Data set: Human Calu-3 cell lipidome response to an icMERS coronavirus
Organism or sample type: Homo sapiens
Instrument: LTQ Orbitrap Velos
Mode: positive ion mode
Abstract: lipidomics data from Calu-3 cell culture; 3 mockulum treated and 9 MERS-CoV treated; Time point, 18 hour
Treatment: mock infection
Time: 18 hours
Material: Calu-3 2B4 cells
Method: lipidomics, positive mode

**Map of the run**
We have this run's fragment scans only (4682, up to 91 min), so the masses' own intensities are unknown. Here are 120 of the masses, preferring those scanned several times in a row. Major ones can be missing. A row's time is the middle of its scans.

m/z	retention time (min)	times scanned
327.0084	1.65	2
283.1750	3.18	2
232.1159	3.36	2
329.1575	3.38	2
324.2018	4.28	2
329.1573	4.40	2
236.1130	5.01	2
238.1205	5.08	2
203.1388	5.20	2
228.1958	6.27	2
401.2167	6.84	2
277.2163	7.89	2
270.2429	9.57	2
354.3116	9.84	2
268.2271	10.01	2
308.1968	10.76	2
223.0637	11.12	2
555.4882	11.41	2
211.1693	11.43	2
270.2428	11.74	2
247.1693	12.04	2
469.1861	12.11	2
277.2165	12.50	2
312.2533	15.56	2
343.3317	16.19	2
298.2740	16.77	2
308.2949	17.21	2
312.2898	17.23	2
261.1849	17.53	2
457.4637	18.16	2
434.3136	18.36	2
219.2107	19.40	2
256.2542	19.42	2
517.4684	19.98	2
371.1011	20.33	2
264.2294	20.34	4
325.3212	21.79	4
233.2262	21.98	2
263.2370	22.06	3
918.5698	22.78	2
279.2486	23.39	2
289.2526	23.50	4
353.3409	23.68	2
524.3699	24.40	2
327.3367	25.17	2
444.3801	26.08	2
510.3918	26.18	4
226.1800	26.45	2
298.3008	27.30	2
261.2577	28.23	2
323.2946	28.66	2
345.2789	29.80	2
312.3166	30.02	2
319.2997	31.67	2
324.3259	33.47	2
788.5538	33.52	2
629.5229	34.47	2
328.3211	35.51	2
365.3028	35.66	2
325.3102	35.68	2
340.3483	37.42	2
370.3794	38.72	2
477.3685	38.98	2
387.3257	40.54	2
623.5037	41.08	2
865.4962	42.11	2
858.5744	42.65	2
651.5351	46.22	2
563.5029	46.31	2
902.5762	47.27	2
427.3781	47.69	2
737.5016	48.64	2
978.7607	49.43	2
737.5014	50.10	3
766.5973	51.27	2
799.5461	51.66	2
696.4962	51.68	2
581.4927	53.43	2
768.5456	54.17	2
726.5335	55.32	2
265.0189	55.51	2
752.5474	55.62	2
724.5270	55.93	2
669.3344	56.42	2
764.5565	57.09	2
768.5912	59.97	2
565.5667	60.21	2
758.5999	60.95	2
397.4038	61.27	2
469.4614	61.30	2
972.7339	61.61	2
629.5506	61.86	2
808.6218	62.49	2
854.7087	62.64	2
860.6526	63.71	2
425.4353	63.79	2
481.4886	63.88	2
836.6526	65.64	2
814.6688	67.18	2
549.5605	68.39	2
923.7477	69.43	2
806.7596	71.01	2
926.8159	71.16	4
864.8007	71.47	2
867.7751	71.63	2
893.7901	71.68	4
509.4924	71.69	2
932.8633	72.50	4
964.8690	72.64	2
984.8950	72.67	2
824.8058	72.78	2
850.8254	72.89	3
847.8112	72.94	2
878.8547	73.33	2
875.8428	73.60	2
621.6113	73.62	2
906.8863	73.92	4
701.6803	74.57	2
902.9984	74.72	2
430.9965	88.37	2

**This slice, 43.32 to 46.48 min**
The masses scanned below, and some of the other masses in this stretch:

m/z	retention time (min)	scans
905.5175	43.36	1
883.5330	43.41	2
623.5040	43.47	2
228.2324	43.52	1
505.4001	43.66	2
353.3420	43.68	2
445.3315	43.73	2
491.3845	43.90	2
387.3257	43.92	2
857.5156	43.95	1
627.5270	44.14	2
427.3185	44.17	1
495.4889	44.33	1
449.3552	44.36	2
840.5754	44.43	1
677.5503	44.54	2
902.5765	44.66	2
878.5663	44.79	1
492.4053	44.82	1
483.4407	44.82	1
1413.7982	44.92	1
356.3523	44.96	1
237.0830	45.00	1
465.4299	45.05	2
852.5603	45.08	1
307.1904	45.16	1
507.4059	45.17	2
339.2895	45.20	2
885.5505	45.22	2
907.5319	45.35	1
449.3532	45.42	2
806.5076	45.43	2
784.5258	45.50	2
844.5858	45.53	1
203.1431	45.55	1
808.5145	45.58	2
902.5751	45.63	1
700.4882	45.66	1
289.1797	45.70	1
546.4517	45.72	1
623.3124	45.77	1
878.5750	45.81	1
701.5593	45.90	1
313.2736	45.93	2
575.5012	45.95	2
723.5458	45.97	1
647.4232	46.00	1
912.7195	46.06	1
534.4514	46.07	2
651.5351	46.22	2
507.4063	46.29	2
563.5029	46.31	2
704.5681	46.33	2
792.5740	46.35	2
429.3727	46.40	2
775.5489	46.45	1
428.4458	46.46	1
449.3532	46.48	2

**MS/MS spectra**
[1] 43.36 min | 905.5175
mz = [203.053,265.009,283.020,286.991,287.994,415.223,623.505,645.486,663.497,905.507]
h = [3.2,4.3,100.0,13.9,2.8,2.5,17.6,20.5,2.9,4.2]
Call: [M+Na]+ of PI 38:6, C47H79O13P. Confidence 0.98.
Peaks: 265.009 C6H11NaO8P+; 283.020 C6H13NaO9P+; 623.505 C41H67O4+; 905.507 precursor

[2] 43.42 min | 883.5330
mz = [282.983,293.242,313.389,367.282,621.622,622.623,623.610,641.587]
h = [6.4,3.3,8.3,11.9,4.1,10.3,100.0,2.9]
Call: Comes out with scan 1, and the two masses fit one molecule, C47H79O13P, as [M+Na]+ there and [M+H]+ here. That would make the ion C47H80O13P+.

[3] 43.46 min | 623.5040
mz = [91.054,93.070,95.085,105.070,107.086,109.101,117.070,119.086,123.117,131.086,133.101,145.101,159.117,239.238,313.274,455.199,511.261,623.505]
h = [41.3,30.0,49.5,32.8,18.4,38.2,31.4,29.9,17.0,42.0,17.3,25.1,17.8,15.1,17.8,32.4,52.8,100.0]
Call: Ion formula C41H67O4+; adduct and structure open. Confidence 0.98. Likely class: Glycerolipids.
Peaks: 91.054 C7H7+; 93.070 C7H9+; 95.085 C7H11+; 105.070 C8H9+; 107.086 C8H11+; 109.101 C8H13+; 117.070 C9H9+; 119.086 C9H11+; 123.117 C9H15+; 131.086 C10H11+; 133.101 C10H13+; 145.101 C11H13+; 159.117 C12H15+; 239.238 C16H31O+; 313.274 C19H37O3+; 623.505 precursor

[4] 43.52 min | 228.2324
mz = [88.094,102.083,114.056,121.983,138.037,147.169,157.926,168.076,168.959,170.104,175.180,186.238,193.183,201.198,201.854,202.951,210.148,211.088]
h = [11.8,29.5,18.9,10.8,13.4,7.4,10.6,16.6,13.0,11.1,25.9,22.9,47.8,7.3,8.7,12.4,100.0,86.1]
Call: Best ion formula, uncertain: C14H30NO+. Much of the strong signal is not assigned to this ion.

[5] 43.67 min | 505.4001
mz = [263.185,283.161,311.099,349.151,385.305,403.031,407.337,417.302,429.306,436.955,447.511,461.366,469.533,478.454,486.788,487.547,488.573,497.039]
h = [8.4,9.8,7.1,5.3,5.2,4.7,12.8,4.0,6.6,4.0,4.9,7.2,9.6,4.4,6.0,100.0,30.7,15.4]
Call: Ion formula C30H53N2O4+; adduct and structure open. This scan alone may not settle the call.

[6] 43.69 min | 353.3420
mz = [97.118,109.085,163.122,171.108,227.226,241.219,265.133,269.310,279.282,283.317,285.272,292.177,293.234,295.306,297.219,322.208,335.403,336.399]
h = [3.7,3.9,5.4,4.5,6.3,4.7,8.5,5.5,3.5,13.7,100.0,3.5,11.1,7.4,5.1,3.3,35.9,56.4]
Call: Ion formula C23H45O2+; adduct and structure open. This scan alone may not settle the call. Much of the strong signal is not assigned to this ion.

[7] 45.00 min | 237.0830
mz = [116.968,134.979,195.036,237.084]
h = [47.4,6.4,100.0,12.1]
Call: Reads as inorganic or metal-containing ion. Confidence 0.93.

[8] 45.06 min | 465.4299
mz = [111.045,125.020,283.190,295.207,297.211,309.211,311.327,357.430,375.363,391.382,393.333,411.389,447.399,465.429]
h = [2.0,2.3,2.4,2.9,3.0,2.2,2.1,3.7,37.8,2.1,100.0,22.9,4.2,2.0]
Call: Best ion formula, uncertain: C30H57O3+. This ion alone may not settle the call.

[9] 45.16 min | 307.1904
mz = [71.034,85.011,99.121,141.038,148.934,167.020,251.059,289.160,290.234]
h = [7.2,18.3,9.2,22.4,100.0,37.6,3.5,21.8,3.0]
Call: Ion formula C18H27O4+; adduct and structure open. This scan alone may not settle the call. Much of the strong signal is not assigned to this ion.

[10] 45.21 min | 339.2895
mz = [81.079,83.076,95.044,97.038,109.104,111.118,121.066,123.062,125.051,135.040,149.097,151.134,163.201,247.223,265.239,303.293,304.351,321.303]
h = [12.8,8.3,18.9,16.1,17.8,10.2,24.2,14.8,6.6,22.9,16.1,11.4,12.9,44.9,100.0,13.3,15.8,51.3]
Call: Ion formula C21H39O3+; adduct and structure open. This scan alone may not settle the call. Much of the strong signal is not assigned to this ion.

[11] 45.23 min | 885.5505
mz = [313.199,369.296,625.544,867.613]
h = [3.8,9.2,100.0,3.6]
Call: Best ion formula, uncertain: C47H82O13P+. This scan alone may not settle the call.

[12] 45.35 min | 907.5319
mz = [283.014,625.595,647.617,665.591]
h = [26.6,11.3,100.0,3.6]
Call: Best ion formula, uncertain: C47H81NaO13P+.

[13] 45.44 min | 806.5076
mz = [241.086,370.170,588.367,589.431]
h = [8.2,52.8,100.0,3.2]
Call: Ion C48H69N3NaO6+, likely [M+Na]+ of C48H69N3O6; structure open. Confidence 0.75. Likely class: Benzene and substituted derivatives. This scan alone may not settle the call.
Peaks: 241.086 C15H13O3+

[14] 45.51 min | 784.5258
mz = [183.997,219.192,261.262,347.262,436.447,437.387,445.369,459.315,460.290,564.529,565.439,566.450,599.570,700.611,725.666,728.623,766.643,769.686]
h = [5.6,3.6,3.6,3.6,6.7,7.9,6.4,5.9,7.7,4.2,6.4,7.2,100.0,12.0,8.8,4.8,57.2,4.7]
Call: Elutes with scan 13, and the two masses fit one molecule, C48H69N3O6, as [M+Na]+ there and [M+H]+ here. So this ion is probably C48H70N3O6+.

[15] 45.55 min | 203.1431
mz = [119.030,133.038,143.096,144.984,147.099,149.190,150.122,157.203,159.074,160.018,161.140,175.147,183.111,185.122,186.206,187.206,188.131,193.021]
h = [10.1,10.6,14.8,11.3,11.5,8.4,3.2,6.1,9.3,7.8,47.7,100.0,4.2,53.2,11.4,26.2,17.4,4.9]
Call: Neutral losses: CO to 175.147. No formula scored well. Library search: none.

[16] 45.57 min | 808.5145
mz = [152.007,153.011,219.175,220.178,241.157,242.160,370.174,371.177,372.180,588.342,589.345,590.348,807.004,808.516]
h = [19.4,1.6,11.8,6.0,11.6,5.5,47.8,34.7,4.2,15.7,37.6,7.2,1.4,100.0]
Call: Best ion formula, uncertain: C48H69N3NaO6+. What was isolated is the M+2 isotope of that ion. Confidence 0.66.

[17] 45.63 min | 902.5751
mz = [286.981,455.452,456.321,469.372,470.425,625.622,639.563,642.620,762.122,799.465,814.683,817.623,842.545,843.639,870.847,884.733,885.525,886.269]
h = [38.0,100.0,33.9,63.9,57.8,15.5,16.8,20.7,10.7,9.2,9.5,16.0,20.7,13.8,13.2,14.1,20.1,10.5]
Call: Best ion formula, uncertain: C47H85NO13P+. This ion alone may not settle the call.

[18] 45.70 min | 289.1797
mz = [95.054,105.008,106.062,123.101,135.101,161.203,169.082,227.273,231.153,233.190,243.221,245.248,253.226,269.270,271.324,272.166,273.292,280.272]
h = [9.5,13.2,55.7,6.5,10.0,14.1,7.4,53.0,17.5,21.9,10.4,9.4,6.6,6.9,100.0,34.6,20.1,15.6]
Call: Best ion formula, uncertain: C18H25O3+. Much of the strong signal is not assigned to this ion.

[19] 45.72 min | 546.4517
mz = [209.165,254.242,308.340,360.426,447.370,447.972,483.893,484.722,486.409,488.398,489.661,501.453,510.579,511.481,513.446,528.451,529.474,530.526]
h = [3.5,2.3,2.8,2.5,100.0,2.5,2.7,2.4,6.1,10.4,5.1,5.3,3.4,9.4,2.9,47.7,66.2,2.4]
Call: Best ion formula, uncertain: C34H60NO4+.

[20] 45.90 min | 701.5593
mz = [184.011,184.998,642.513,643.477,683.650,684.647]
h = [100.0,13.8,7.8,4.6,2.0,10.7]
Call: Best ion formula, uncertain: C39H78N2O6P+. This scan alone may not settle the call.

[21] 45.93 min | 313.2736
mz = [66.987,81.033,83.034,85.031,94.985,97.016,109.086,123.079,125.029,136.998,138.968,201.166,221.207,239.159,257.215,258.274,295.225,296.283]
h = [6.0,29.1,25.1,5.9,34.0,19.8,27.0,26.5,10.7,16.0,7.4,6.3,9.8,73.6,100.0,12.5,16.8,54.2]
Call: Ion formula C19H37O3+; adduct and structure open. This scan alone may not settle the call. Much of the strong signal is not assigned to this ion.

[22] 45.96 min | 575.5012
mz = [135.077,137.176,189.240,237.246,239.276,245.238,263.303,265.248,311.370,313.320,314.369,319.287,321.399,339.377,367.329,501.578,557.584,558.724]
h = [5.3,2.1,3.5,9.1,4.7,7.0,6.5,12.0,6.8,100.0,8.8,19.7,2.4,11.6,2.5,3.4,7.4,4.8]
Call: Ion formula C37H67O4+; adduct and structure open. This scan alone may not settle the call. Much of the strong signal is not assigned to this ion.

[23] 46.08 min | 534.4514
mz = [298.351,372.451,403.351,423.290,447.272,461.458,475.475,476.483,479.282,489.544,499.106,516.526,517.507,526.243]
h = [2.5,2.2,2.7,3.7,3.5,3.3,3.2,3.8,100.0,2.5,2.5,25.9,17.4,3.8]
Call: Ion formula C33H60NO4+; adduct and structure open. This scan alone may not settle the call. Much of the strong signal is not assigned to this ion.

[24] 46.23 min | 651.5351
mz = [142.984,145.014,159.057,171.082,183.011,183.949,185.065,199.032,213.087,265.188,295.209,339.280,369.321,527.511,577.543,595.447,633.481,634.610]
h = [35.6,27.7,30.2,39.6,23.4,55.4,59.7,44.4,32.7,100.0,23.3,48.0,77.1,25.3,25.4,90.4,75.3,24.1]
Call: Ion formula C43H71O4+; adduct and structure open. This scan alone may not settle the call. Much of the strong signal is not assigned to this ion.

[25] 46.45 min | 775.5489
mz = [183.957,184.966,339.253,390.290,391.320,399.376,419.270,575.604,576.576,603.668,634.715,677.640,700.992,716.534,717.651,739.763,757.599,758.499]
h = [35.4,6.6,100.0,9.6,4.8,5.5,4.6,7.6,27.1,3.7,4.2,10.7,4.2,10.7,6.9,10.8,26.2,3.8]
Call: Best ion formula, uncertain: C42H80O10P+. This scan alone may not settle the call. Confidence 0.72.
Peaks: 339.253 C20H35O4+; 391.320 C25H43O3+; 419.270 C25H40O3P+

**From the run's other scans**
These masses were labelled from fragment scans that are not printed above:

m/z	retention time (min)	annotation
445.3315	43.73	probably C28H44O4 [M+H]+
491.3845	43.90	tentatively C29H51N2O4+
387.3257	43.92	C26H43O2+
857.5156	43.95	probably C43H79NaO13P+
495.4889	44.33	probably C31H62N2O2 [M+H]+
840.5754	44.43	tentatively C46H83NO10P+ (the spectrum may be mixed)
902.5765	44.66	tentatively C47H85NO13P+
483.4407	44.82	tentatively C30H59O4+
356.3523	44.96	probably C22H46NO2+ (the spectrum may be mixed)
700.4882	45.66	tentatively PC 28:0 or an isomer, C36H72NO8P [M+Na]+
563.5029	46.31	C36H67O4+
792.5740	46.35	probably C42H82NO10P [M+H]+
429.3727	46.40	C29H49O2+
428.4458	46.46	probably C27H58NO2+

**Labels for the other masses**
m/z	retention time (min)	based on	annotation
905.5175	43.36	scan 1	PI 38:6, C47H79O13P [M+Na]+
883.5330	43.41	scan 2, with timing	probably [M+H]+ of the molecule that gives 905.5175 (PI 38:6)
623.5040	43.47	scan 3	C41H67O4+
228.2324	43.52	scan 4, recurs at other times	tentatively C14H30NO+ (the spectrum may be mixed) (perhaps background, or a peak's tail)
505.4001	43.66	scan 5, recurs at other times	probably C30H53N2O4+ (perhaps background, or a peak's tail)
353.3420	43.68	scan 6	probably C23H45O2+ (the spectrum may be mixed)
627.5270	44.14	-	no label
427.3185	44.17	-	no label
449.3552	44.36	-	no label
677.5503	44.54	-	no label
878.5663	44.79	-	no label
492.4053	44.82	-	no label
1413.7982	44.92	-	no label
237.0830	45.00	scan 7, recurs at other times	probably an inorganic or metal-containing ion (perhaps background, or a peak's tail)
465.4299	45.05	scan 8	tentatively C30H57O3+
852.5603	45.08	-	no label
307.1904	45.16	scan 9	probably C18H27O4+ (the spectrum may be mixed)
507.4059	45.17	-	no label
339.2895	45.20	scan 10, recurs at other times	probably C21H39O3+ (the spectrum may be mixed) (perhaps background, or a peak's tail)
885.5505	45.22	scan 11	tentatively C47H82O13P+
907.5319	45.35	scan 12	tentatively C47H81NaO13P+
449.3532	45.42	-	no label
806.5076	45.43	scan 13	probably C48H69N3O6 [M+Na]+
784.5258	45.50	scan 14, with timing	probably [M+H]+ of the molecule that gives 806.5076 (C48H69N3O6)
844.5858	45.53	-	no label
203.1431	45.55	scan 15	no label
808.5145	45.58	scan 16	perhaps an isotope peak of C48H69N3NaO6+
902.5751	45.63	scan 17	tentatively C47H85NO13P+
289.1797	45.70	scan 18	tentatively C18H25O3+ (the spectrum may be mixed)
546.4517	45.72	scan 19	tentatively C34H60NO4+
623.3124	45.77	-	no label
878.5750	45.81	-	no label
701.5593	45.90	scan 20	tentatively C39H78N2O6P+
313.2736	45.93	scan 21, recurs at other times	probably C19H37O3+ (the spectrum may be mixed) (perhaps background, or a peak's tail)
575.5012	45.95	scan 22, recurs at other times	probably C37H67O4+ (the spectrum may be mixed) (perhaps background, or a peak's tail)
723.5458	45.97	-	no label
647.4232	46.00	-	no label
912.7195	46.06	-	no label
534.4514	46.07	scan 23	probably C33H60NO4+ (the spectrum may be mixed)
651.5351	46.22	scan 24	probably C43H71O4+ (the spectrum may be mixed)
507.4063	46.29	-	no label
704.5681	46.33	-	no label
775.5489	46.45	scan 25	tentatively C42H80O10P+
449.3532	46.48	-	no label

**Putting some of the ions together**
- At 43.36 min, 2 masses probably come from one molecule, PI 38:6 (C47H79O13P): 905.5175 [M+Na]+ and 883.5330 [M+H]+.
- At 45.43 min, 2 masses probably come from one molecule, C48H69N3O6: 806.5076 [M+Na]+ and 784.5258 [M+H]+.